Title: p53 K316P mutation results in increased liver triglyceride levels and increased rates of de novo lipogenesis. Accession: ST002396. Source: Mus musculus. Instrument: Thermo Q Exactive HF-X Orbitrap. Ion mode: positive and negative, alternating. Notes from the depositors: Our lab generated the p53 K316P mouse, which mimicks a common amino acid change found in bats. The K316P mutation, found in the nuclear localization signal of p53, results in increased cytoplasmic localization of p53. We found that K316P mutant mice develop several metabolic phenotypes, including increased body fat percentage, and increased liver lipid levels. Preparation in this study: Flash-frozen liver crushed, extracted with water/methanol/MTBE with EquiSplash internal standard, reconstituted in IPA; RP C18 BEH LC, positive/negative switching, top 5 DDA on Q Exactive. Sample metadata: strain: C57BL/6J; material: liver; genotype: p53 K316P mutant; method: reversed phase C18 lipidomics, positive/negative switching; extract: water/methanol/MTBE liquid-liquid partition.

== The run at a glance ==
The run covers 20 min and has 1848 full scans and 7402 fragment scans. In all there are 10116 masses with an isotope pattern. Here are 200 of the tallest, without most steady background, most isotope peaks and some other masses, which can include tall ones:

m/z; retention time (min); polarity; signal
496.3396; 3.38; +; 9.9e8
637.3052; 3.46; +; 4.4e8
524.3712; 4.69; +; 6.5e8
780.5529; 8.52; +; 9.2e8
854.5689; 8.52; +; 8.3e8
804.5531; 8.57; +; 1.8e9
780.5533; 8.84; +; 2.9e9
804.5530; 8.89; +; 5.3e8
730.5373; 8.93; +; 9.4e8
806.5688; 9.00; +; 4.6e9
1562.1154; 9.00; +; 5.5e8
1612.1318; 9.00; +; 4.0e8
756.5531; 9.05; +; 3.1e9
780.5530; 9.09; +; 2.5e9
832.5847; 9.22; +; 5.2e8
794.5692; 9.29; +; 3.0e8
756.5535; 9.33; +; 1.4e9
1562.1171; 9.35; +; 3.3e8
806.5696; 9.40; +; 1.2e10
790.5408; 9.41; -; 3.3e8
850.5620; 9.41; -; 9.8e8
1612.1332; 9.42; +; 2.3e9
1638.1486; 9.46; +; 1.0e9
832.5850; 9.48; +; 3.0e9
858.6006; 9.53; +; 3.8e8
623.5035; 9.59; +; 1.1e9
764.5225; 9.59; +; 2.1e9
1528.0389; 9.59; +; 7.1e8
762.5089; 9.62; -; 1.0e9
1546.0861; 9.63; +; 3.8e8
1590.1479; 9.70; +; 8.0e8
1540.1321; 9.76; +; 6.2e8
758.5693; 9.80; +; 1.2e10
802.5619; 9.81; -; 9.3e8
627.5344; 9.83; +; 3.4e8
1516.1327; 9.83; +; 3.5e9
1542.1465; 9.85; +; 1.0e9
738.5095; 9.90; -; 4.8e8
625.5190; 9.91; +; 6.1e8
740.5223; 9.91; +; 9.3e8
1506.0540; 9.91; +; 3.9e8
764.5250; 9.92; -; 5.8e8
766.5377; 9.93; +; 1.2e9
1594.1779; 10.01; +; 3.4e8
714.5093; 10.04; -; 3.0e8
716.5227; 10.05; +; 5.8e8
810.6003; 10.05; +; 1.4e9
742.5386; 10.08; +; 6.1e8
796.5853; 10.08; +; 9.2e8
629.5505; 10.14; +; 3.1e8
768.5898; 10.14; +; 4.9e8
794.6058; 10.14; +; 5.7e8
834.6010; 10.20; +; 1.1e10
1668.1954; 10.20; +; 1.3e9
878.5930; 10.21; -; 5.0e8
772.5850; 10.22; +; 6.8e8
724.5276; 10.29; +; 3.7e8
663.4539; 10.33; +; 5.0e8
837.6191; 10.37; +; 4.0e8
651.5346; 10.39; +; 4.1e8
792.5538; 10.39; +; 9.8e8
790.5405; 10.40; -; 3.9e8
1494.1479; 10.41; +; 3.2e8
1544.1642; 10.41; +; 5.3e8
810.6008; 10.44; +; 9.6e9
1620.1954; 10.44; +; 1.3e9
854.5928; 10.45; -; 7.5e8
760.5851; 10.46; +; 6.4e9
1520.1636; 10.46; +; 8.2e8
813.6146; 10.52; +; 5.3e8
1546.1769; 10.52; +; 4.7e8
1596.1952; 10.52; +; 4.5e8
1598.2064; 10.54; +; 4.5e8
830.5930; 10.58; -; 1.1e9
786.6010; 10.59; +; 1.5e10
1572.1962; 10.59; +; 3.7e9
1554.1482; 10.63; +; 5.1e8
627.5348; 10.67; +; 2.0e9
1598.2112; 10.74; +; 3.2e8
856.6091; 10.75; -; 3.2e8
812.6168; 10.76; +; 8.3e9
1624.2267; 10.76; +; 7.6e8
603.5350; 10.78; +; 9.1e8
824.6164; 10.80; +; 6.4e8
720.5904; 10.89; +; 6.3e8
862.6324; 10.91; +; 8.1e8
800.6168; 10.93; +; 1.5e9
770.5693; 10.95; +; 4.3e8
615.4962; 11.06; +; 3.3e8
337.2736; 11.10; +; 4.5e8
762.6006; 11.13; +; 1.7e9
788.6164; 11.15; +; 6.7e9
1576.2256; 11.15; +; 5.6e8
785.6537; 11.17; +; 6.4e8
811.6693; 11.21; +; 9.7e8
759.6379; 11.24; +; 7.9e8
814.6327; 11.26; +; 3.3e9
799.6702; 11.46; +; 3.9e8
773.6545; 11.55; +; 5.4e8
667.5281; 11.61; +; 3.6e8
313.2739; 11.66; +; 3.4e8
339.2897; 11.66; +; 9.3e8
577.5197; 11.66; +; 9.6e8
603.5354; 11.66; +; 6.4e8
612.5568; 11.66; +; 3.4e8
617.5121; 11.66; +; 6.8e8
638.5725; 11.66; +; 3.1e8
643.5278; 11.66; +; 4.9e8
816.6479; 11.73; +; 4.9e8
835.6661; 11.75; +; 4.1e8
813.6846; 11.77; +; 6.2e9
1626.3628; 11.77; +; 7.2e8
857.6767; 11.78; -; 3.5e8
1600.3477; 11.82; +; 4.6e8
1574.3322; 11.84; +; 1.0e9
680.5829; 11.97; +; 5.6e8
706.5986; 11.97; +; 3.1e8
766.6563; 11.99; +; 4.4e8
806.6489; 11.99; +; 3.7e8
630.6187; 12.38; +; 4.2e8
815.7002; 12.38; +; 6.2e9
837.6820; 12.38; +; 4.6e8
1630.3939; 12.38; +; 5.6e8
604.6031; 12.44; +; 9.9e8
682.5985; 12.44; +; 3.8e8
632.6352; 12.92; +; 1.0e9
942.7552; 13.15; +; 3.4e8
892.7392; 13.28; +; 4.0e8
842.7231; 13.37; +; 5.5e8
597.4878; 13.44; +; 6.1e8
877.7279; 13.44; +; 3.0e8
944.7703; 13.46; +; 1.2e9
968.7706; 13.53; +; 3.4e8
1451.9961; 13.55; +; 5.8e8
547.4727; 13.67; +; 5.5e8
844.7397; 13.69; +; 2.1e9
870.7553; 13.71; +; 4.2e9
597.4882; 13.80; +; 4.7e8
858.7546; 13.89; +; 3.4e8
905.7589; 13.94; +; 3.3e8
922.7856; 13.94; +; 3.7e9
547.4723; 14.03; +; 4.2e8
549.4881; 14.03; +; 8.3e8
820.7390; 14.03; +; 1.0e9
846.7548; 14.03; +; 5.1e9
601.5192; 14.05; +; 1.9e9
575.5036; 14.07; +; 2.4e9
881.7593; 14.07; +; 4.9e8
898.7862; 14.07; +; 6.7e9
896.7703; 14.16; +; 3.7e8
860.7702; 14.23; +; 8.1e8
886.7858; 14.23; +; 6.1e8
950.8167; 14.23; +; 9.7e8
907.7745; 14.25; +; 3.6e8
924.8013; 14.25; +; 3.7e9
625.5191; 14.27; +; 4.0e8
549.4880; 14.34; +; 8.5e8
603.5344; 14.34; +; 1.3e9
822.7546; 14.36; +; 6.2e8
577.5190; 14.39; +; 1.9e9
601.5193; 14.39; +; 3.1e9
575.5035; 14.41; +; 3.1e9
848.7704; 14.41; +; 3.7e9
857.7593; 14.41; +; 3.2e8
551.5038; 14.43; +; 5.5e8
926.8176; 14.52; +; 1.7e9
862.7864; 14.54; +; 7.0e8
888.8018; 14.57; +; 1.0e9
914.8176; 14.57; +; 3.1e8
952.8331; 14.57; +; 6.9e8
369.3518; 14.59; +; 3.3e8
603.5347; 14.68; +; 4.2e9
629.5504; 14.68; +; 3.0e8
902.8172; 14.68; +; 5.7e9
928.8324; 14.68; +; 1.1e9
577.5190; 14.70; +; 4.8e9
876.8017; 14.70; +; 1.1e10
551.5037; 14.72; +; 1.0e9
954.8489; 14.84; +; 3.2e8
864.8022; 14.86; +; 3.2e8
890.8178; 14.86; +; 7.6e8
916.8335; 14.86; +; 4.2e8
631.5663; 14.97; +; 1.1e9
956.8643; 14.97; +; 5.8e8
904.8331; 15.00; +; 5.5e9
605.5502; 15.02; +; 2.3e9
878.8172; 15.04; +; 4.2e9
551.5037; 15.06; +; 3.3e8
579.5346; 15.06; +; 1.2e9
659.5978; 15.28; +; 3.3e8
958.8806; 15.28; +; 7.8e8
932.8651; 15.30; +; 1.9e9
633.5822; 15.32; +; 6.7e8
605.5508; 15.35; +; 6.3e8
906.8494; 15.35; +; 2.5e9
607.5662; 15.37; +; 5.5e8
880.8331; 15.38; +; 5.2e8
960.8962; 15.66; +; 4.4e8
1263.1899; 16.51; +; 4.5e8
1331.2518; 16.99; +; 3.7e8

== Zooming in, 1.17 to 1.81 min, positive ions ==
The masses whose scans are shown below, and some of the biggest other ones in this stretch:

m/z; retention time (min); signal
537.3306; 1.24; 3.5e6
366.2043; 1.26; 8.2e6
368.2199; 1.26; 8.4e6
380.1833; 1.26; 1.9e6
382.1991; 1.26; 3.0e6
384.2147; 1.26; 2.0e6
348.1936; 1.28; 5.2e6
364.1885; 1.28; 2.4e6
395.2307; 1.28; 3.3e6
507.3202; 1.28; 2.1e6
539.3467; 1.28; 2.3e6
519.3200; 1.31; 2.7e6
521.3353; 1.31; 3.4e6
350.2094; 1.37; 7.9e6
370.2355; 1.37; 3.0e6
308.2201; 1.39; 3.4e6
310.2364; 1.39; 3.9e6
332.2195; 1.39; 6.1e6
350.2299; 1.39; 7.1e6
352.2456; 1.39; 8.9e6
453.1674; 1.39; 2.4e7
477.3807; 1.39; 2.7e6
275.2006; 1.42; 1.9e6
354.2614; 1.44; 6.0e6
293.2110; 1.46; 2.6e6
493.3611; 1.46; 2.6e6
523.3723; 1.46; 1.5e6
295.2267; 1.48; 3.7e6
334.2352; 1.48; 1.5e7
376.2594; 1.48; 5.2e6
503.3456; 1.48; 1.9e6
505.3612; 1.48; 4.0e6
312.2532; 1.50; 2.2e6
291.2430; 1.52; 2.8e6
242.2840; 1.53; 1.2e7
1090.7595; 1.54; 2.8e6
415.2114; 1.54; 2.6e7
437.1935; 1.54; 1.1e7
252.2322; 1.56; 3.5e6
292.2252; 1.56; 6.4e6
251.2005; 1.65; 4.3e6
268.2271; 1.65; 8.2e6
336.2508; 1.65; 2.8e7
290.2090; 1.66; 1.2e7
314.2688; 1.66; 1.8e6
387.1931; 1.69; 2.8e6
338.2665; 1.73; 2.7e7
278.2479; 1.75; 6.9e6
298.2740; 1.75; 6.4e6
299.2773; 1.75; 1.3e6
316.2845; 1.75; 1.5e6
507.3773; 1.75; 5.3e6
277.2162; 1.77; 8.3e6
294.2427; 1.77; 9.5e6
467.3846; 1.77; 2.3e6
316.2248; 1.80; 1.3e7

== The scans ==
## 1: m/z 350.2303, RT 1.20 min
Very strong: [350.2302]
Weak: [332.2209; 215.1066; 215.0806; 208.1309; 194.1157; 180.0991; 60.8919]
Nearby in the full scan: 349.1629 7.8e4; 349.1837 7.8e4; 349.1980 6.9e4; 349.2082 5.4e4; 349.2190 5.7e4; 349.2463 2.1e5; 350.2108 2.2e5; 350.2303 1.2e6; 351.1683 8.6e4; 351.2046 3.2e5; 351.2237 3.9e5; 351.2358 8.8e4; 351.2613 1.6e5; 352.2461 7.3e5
Ion formula probably C18H33NNaO4+. This scan alone may not settle the call.

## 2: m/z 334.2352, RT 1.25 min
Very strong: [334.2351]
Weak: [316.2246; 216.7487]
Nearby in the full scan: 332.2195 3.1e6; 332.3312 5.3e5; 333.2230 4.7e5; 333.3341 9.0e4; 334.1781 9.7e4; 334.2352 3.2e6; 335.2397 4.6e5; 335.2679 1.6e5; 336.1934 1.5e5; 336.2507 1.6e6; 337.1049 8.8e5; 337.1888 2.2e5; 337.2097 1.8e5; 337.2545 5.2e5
Ion formula probably C18H33NNaO3+. This scan alone may not settle the call.

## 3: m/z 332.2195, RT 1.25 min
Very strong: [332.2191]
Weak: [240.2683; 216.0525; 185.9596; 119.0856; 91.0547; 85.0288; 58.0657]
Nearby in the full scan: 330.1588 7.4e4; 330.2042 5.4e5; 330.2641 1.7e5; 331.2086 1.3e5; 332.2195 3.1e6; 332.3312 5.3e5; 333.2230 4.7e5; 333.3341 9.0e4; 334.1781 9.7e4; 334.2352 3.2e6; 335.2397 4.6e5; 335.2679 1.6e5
Ion formula C18H31NNaO3+; adduct and structure open. Another ion of the same compound would help confirm this. Estimated probability 0.98.
Assigned peaks:
58.0657 C3H8N+
85.0288 C4H5O2+
91.0547 C7H7+
119.0856 C9H11+
332.2191 C18H31NNaO3+ precursor

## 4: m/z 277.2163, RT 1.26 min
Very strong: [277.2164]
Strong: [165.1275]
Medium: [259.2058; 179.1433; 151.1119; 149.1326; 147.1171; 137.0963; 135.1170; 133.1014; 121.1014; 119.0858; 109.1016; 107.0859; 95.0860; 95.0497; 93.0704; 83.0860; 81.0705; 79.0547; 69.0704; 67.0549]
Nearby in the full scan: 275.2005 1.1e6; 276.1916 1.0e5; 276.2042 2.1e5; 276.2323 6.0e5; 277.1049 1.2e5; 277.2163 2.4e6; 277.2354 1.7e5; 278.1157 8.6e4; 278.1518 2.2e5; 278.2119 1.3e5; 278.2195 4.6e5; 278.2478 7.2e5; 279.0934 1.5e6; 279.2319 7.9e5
Ion formula C18H29O2+; adduct and structure open. Estimated probability 1.00.
Assigned peaks:
67.0549 C5H7+
69.0704 C5H9+
79.0547 C6H7+ loss of C12H22O2
81.0705 C6H9+ loss of C12H20O2
83.0860 C6H11+ loss of C12H18O2
93.0704 C7H9+ loss of C11H20O2
95.0497 C6H7O+ loss of C12H22O
95.0860 C7H11+ loss of C11H18O2
107.0859 C8H11+ loss of C10H18O2
109.1016 C8H13+ loss of C10H16O2
119.0858 C9H11+ loss of C9H18O2
121.1014 C9H13+ loss of C9H16O2
133.1014 C10H13+ loss of C8H16O2
135.1170 C10H15+ loss of C8H14O2
137.0963 C9H13O+ loss of C9H16O
147.1171 C11H15+ loss of C7H14O2
149.1326 C11H17+ loss of C7H12O2
151.1119 C10H15O+ loss of C8H14O
165.1275 C11H17O+ loss of C7H12O
179.1433 C12H19O+ loss of C6H10O
259.2058 C18H27O+ loss of H2O
277.2164 C18H29O2+ precursor

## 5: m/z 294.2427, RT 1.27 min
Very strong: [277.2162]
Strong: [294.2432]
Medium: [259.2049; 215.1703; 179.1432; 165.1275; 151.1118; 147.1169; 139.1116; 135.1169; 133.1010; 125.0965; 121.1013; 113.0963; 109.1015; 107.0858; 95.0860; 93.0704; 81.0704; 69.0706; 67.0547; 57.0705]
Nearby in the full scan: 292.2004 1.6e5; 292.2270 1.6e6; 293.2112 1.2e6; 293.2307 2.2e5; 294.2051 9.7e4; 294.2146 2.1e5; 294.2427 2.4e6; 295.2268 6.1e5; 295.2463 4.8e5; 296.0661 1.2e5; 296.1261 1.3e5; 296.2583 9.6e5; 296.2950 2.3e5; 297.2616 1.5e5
Ion formula C18H32NO2+; adduct and structure open. Estimated probability 1.00.
Assigned peaks:
57.0705 C4H9+
67.0547 C5H7+
69.0706 C5H9+
81.0704 C6H9+
93.0704 C7H9+
95.0860 C7H11+ loss of C11H21NO2
107.0858 C8H11+ loss of C10H21NO2
109.1015 C8H13+ loss of C10H19NO2
113.0963 C7H13O+ loss of C11H19NO
121.1013 C9H13+ loss of C9H19NO2
125.0965 C8H13O+ loss of C10H19NO
133.1010 C10H13+ loss of C8H19NO2
135.1169 C10H15+ loss of C8H17NO2
139.1116 C9H15O+ loss of C9H17NO
147.1169 C11H15+ loss of C7H17NO2
151.1118 C10H15O+ loss of C8H17NO
165.1275 C11H17O+ loss of C7H15NO
179.1432 C12H19O+ loss of C6H13NO
277.2162 C18H29O2+ loss of NH3
294.2432 C18H32NO2+ precursor

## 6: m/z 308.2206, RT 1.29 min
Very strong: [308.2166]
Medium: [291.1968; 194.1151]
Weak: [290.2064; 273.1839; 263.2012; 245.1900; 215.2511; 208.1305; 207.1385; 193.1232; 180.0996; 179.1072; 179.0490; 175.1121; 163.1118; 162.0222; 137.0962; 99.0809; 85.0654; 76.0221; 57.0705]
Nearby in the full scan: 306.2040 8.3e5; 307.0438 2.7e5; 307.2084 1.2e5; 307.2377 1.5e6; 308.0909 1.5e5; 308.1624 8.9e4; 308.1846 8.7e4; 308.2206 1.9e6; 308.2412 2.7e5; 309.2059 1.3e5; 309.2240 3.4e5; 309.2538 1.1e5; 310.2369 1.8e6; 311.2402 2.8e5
Losses from the precursor: H2O + NH3 to 273.1839, CH3NO to 263.2012. Fragments with one fitting formula: 99.0809 C6H11O+, 85.0654 C5H9O+, 57.0705 C4H9+.

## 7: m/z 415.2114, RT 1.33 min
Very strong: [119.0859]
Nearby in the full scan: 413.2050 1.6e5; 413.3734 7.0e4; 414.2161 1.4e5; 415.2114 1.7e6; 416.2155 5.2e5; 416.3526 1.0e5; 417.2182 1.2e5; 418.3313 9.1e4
Ion formula C24H31O6+; adduct and structure open. Estimated probability 0.92.
Assigned peaks:
119.0859 C9H11+

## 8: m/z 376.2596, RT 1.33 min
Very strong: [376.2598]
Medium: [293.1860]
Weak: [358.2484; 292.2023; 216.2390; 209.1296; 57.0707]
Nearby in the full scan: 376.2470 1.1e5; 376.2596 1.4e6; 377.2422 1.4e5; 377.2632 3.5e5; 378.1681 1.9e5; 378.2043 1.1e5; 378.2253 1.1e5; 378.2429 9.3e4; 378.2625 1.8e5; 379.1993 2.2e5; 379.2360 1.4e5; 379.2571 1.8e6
[M+H]+ of C21H33N3O3; best candidate, uncertain: CC(C)(C)C(=O)Nc1cc(NC(=O)C(C)(C)C)cc(NC(=O)C(C)(C)C)c1. Estimated probability 0.60.
Candidates for C21H33N3O3 [M+H]+, with the chance of each:
CC(C)(C)C(=O)Nc1cc(NC(=O)C(C)(C)C)cc(NC(=O)C(C)(C)C)c1: 0.60
N-[3,5-bis(2-methylbutanoylamino)phenyl]-2-methylbutanamide, CCC(C)C(=O)Nc1cc(NC(=O)C(C)CC)cc(NC(=O)C(C)CC)c1: 0.06
CC(C)(C)C(=O)Nc1cccc(NC(=O)C(C)(C)C)c1NC(=O)C(C)(C)C: 0.04
not listed: 0.30
Assigned peaks:
57.0707 C4H9+
209.1296 C11H17N2O2+ loss of C10H17NO
292.2023 C16H26N3O2+ loss of C5H8O
293.1860 C16H25N2O3+ loss of C5H9N
376.2598 C21H34N3O3+ precursor

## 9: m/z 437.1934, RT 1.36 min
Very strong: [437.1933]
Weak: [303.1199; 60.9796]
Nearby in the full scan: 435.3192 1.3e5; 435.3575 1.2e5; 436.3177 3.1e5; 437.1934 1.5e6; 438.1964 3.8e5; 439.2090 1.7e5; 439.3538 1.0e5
Ion formula probably C24H30NaO6+. This scan alone may not settle the call.

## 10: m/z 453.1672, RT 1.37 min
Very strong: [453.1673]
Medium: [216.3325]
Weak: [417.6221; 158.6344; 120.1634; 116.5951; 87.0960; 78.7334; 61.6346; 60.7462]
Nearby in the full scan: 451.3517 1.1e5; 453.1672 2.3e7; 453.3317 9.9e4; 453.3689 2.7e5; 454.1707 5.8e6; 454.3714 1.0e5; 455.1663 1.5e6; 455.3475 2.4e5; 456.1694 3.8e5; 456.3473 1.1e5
Ion formula probably C24H30KO6+. Another ion of the same compound would help confirm this.

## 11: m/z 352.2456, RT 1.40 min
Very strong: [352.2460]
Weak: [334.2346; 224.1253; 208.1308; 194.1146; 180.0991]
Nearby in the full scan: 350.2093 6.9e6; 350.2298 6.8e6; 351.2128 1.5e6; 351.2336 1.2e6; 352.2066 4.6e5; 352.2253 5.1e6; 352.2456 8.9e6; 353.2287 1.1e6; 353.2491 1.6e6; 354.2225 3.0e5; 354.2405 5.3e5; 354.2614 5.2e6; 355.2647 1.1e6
Ion formula probably C18H35NNaO4+. Another ion of the same compound would help confirm this.

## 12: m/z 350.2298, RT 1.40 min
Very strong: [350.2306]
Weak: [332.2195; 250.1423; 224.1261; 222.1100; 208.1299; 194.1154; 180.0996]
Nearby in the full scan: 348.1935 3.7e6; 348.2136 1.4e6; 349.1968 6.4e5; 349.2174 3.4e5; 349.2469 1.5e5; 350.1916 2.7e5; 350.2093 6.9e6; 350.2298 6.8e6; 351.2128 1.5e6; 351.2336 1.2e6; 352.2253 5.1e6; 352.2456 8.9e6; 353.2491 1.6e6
Ion formula probably C18H33NNaO4+. This scan alone may not settle the call. Estimated probability 0.70. The spectrum may be mixed.
Assigned peaks:
180.0996 C8H15NNaO2+ loss of C10H18O2
194.1154 C9H17NNaO2+ loss of C9H16O2
222.1100 C10H17NNaO3+ loss of C8H16O
224.1261 C10H19NNaO3+ loss of C8H14O
250.1423 C12H21NNaO3+ loss of C6H12O
350.2306 C18H33NNaO4+ precursor

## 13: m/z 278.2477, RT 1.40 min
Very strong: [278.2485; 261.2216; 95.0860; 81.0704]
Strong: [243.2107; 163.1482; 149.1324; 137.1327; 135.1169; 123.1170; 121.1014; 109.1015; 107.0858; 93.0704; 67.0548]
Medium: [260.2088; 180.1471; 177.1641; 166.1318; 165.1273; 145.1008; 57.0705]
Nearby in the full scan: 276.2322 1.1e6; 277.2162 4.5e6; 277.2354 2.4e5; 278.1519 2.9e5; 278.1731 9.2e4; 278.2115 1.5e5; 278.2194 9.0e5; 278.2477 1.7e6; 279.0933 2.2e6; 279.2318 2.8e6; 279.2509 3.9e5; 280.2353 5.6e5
Ion formula C18H32NO+; adduct and structure open. Estimated probability 0.99.
Assigned peaks:
57.0705 C4H9+
67.0548 C5H7+
81.0704 C6H9+ loss of C12H23NO
93.0704 C7H9+ loss of C11H23NO
95.0860 C7H11+ loss of C11H21NO
107.0858 C8H11+ loss of C10H21NO
109.1015 C8H13+ loss of C10H19NO
121.1014 C9H13+ loss of C9H19NO
123.1170 C9H15+ loss of C9H17NO
135.1169 C10H15+ loss of C8H17NO
137.1327 C10H17+ loss of C8H15NO
145.1008 C11H13+
149.1324 C11H17+ loss of C7H15NO
163.1482 C12H19+ loss of C6H13NO
165.1273 C11H17O+ loss of C7H15N
177.1641 C13H21+ loss of C5H11NO
243.2107 C18H27+ loss of H2O + NH3
261.2216 C18H29O+ loss of NH3
278.2485 C18H32NO+ precursor

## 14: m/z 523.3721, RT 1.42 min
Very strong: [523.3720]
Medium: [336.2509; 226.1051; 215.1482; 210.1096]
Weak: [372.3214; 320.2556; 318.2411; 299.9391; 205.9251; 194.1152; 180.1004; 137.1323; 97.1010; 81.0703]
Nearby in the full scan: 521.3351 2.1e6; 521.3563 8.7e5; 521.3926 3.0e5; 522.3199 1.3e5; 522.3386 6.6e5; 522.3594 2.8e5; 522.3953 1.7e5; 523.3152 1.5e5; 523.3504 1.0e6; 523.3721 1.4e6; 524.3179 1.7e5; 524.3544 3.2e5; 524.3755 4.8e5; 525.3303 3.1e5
Fragments with one fitting formula: 97.1010 C7H13+, 81.0703 C6H9+.

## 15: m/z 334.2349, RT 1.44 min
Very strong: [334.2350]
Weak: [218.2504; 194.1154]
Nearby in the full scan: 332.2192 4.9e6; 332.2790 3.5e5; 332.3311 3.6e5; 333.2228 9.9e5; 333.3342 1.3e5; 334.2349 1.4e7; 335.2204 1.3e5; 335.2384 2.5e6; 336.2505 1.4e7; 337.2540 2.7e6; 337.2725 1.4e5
Ion formula probably C18H33NNaO3+. This scan alone may not settle the call.

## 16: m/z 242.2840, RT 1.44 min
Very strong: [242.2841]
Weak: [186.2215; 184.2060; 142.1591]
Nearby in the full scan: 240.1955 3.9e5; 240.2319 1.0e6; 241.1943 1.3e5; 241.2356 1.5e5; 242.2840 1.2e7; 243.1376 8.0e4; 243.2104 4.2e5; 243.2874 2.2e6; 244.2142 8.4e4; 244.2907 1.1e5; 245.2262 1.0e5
Likely Tetrabutylammonium, CCCC[N+](CCCC)(CCCC)CCCC (C16H36N, [M]+). Estimated probability 0.87.
Candidates for C16H36N [M]+, with the chance of each:
Tetrabutylammonium, CCCC[N+](CCCC)(CCCC)CCCC: 0.87
not listed: 0.13
Assigned peaks:
142.1591 C9H20N+ loss of C7H16
184.2060 C12H26N+ loss of C4H10
186.2215 C12H28N+ loss of C4H8
242.2841 C16H36N+ precursor

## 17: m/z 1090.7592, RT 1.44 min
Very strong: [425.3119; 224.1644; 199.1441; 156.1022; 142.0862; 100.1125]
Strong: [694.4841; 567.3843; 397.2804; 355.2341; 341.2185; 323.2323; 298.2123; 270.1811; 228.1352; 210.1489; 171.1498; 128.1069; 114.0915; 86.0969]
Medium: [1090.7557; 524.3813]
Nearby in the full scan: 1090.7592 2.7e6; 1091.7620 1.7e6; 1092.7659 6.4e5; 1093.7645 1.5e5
Likely formula C55H99N11O11 ([M+H]+, ion C55H100N11O11+). Estimated probability 0.78.
Candidates for C55H99N11O11 [M+H]+, with the chance of each:
CCC1NC(=O)CN(C)C(=O)C(C(C)C)N(C)C(=O)C(CC(C)C)N(C)C(=O)C(CC(C)C)N(C)C(=O)C(C)NC(=O)C(C)NC(=O)C(CC(C)C)N(C)C(=O)C(C(C)C)NC(=O)C(CC(C)C)N(C)C(=O)CN(C)C1=O: 0.17
not listed: 0.83
Assigned peaks:
86.0969 C5H12N+
100.1125 C6H14N+
114.0915 C6H12NO+
128.1069 C7H14NO+
142.0862 C7H12NO2+
156.1022 C8H14NO2+
171.1498 C9H19N2O+
199.1441 C10H19N2O2+
210.1489 C12H20NO2+
228.1352 C10H18N3O3+
270.1811 C11H22N6O2+•
298.2123 C13H26N6O2+•
323.2323 C14H27N8O+
1090.7557 C55H100N11O11+ precursor

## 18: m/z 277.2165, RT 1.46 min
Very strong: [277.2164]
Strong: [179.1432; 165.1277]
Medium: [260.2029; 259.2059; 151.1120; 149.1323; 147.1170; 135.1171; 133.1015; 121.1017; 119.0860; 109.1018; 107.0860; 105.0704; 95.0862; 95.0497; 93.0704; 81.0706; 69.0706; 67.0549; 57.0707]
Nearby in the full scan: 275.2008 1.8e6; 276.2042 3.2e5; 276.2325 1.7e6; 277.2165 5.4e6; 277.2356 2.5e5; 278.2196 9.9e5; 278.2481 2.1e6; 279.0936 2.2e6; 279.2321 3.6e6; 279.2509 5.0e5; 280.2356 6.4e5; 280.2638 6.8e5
Elutes with scan 5, and together they fit one molecule, C18H31NO2, as [M+H]+ there and [M+H-NH3]+ here. So this ion is probably C18H29O2+.
Assigned peaks:
57.0707 C4H9+
67.0549 C5H7+
69.0706 C5H9+
81.0706 C6H9+ loss of C12H20O2
93.0704 C7H9+ loss of C11H20O2
95.0497 C6H7O+ loss of C12H22O
95.0862 C7H11+ loss of C11H18O2
105.0704 C8H9+ loss of C10H20O2
107.0860 C8H11+ loss of C10H18O2
109.1018 C8H13+ loss of C10H16O2
119.0860 C9H11+ loss of C9H18O2
121.1017 C9H13+ loss of C9H16O2
133.1015 C10H13+ loss of C8H16O2
135.1171 C10H15+ loss of C8H14O2
147.1170 C11H15+ loss of C7H14O2
149.1323 C11H17+ loss of C7H12O2
151.1120 C10H15O+ loss of C8H14O
165.1277 C11H17O+ loss of C7H12O
179.1432 C12H19O+ loss of C6H10O
259.2059 C18H27O+ loss of H2O
277.2164 C18H29O2+ precursor

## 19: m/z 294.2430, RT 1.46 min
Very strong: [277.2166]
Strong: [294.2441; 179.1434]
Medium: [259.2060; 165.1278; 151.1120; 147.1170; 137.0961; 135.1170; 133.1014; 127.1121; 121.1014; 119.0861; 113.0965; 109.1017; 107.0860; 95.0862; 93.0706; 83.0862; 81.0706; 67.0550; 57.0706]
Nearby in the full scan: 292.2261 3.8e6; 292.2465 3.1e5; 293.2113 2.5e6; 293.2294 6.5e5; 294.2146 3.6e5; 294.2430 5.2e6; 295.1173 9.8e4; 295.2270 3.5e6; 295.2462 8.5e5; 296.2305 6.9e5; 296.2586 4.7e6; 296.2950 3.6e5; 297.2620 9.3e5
Ion formula C18H32NO2+; adduct and structure open. Estimated probability 1.00.
Assigned peaks:
57.0706 C4H9+
67.0550 C5H7+
81.0706 C6H9+
83.0862 C6H11+
93.0706 C7H9+
95.0862 C7H11+ loss of C11H21NO2
107.0860 C8H11+ loss of C10H21NO2
109.1017 C8H13+ loss of C10H19NO2
113.0965 C7H13O+ loss of C11H19NO
119.0861 C9H11+ loss of C9H21NO2
121.1014 C9H13+ loss of C9H19NO2
127.1121 C8H15O+ loss of C10H17NO
133.1014 C10H13+ loss of C8H19NO2
135.1170 C10H15+ loss of C8H17NO2
137.0961 C9H13O+ loss of C9H19NO
147.1170 C11H15+ loss of C7H17NO2
151.1120 C10H15O+ loss of C8H17NO
165.1278 C11H17O+ loss of C7H15NO
179.1434 C12H19O+ loss of C6H13NO
259.2060 C18H27O+ loss of H2O + NH3
277.2166 C18H29O2+ loss of NH3
294.2441 C18H32NO2+ precursor

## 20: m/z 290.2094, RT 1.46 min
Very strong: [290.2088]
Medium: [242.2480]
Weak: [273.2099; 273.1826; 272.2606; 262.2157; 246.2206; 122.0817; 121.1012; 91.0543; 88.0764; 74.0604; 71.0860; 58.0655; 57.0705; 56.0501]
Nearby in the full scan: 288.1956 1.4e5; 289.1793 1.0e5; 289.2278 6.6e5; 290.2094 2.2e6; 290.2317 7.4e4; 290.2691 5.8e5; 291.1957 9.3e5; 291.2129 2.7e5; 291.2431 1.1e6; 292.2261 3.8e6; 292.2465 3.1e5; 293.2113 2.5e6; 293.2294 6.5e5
Ion formula C16H29NNaO2+; adduct and structure open. Another ion of the same compound would help confirm this.

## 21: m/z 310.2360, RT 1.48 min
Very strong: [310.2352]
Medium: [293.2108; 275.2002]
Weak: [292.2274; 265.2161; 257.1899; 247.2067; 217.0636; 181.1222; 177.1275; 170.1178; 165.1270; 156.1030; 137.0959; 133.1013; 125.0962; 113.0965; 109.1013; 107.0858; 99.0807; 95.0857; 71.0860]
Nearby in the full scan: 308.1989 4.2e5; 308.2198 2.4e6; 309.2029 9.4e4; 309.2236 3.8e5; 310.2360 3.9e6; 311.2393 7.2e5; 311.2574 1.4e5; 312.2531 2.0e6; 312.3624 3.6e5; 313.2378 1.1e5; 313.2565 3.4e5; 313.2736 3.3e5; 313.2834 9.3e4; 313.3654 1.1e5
Losses from the precursor: NH3 to 293.2108, H2O to 292.2274, H2O + NH3 to 275.2002, CH3NO to 265.2161. Fragments with one fitting formula: 133.1013 C10H13+, 113.0965 C7H13O+, 109.1013 C8H13+, 107.0858 C8H11+, 99.0807 C6H11O+, 95.0857 C7H11+, 71.0860 C5H11+.

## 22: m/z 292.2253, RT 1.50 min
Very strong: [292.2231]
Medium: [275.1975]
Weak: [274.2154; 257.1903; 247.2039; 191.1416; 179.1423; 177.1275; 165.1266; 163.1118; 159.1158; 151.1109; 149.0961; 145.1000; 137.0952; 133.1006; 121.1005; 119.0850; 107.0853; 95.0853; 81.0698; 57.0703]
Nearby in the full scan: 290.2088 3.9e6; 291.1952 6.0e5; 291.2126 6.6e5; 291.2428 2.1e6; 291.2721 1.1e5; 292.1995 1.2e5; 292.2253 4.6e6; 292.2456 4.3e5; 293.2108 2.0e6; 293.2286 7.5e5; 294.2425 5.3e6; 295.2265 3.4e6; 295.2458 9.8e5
Losses from the precursor: H2O to 274.2154, CH3NO to 247.2039. Fragments with one fitting formula: 107.0853 C8H11+, 95.0853 C7H11+, 81.0698 C6H9+, 57.0703 C4H9+.

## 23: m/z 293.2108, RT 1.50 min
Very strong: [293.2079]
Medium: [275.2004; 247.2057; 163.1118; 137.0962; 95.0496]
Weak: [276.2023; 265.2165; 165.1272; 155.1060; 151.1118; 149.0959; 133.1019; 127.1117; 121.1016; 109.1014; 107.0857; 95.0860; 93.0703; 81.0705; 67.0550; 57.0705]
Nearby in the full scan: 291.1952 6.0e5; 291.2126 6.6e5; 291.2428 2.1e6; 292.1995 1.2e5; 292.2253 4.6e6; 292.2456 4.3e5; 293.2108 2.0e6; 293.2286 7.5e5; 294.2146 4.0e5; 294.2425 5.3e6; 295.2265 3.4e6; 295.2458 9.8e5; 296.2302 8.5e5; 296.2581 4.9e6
Ranked ion formulas (unconfirmed): C18H29O3+ 0.94. Assuming C18H29O3+: assigned product ions: 265.2165 C17H29O2+, 247.2057 C17H27O+, 165.1272 C11H17O+, 163.1118 C11H15O+, 151.1118 C10H15O+, 149.0959 C10H13O+, 137.0962 C9H13O+, 133.1019 C10H13+, 127.1117 C8H15O+, 121.1016 C9H13+, 109.1014 C8H13+, 107.0857 C8H11+, 95.0860 C7H11+, 95.0496 C6H7O+, 93.0703 C7H9+, 81.0705 C6H9+, 67.0550 C5H7+, 57.0705 C4H9+. Losses from the precursor: H2O to 275.2004, CO to 265.2165, CH2O2 to 247.2057.

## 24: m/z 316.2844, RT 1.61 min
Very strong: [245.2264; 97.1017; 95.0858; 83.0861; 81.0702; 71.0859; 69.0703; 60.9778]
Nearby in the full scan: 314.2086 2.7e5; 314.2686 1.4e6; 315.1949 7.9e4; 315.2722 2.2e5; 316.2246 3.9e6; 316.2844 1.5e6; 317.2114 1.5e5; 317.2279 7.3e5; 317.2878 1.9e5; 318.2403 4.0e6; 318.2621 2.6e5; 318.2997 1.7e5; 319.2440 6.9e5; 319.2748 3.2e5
Likely formula C18H34O3 ([M+NH4]+, ion C18H38NO3+). Estimated probability 0.84. The spectrum may be mixed.
Assigned peaks:
69.0703 C5H9+
71.0859 C5H11+
81.0702 C6H9+
83.0861 C6H11+
95.0858 C7H11+
97.1017 C7H13+
245.2264 C18H29+

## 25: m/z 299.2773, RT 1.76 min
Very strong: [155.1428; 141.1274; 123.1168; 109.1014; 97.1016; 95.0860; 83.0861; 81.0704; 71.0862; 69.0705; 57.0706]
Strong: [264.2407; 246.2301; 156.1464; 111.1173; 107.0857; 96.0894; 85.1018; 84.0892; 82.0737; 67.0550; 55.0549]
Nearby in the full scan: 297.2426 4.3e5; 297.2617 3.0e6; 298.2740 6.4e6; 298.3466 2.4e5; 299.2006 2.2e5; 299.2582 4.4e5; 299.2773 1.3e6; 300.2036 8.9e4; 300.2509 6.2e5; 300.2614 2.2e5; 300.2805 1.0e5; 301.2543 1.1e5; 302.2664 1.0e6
Ion formula C18H36NO2+; adduct and structure open. What was isolated is the M+1 isotope of that ion. Estimated probability 0.96.

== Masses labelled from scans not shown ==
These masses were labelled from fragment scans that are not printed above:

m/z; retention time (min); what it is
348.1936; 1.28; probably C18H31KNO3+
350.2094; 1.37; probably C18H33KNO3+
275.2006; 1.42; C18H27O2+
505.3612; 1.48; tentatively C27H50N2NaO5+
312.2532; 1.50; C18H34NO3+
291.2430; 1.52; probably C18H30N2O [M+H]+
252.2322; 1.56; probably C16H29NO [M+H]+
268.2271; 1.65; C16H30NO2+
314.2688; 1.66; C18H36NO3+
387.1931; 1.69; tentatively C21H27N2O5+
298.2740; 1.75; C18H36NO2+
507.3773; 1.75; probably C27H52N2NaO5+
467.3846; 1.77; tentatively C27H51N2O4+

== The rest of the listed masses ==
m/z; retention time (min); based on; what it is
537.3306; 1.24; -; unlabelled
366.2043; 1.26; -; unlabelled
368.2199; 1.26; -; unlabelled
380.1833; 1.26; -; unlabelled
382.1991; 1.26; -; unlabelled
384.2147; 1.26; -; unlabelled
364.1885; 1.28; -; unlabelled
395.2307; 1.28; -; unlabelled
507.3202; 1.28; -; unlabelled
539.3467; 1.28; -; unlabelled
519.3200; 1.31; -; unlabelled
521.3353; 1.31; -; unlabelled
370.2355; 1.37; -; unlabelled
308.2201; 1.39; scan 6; unlabelled
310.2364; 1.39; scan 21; unlabelled
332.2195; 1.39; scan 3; probably C18H31NNaO3+
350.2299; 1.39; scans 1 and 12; tentatively C18H33NNaO4+
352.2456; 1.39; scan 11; tentatively C18H35NNaO4+
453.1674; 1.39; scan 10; tentatively C24H30KO6+
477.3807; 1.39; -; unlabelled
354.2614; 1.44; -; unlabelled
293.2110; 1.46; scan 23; unlabelled
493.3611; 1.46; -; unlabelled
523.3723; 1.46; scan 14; unlabelled
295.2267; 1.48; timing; probably [M+H-NH3]+ of the molecule that gives 312.2532 (C18H33NO3)
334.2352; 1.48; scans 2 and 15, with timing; probably [M+Na]+ of the molecule that gives 312.2532 (C18H33NO3)
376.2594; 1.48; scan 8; tentatively CC(C)(C)C(=O)Nc1cc(NC(=O)C(C)(C)C)cc(NC(=O)C(C)(C)C)c1, C21H33N3O3 [M+H]+, usually a lab contaminant
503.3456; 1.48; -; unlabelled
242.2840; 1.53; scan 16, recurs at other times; likely Tetrabutylammonium, C16H36N [M]+, usually a lab contaminant (perhaps background, or a peak's tail)
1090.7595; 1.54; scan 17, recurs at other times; probably C55H99N11O11 [M+H]+ (perhaps background, or a peak's tail)
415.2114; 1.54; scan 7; C24H31O6+
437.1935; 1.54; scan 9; tentatively C24H30NaO6+
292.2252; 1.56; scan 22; unlabelled
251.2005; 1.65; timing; probably [M+H-NH3]+ of the molecule that gives 268.2271 (C16H29NO2)
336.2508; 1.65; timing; probably [M+Na]+ of the molecule that gives 314.2688 (C18H35NO3)
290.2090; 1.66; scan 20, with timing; probably [M+Na]+ of the molecule that gives 268.2271 (C16H29NO2)
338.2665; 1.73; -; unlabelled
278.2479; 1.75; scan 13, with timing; probably [M+H-2H2O]+ of the molecule that gives 314.2688 (C18H35NO3)
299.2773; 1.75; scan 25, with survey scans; probably an isotope peak of 298.2740
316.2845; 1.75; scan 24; probably C18H34O3 [M+NH4]+ (the spectrum may be mixed)
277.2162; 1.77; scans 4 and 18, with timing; probably [M+H-NH3]+ of the molecule that gives 294.2427 (C18H31NO2)
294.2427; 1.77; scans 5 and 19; C18H32NO2+, which with 316.2248 and 277.2162 fits [M+H]+ of C18H31NO2
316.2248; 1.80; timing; probably [M+Na]+ of the molecule that gives 294.2427 (C18H31NO2)

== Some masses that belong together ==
- At 1.50 min, 3 masses probably come from one molecule, C18H33NO3: 312.2532 [M+H]+, 334.2352 [M+Na]+ and 295.2267 [M+H-NH3]+.
- At 1.65 min, 3 masses probably come from one molecule, C16H29NO2: 268.2271 [M+H]+, 290.2090 [M+Na]+ and 251.2005 [M+H-NH3]+.
- At 1.66 min, 3 masses probably come from one molecule, C18H35NO3: 314.2688 [M+H]+, 336.2508 [M+Na]+ and 278.2479 [M+H-2H2O]+.
- At 1.77 min, 3 masses probably come from one molecule, C18H31NO2: 294.2427 [M+H]+, 316.2248 [M+Na]+ and 277.2162 [M+H-NH3]+.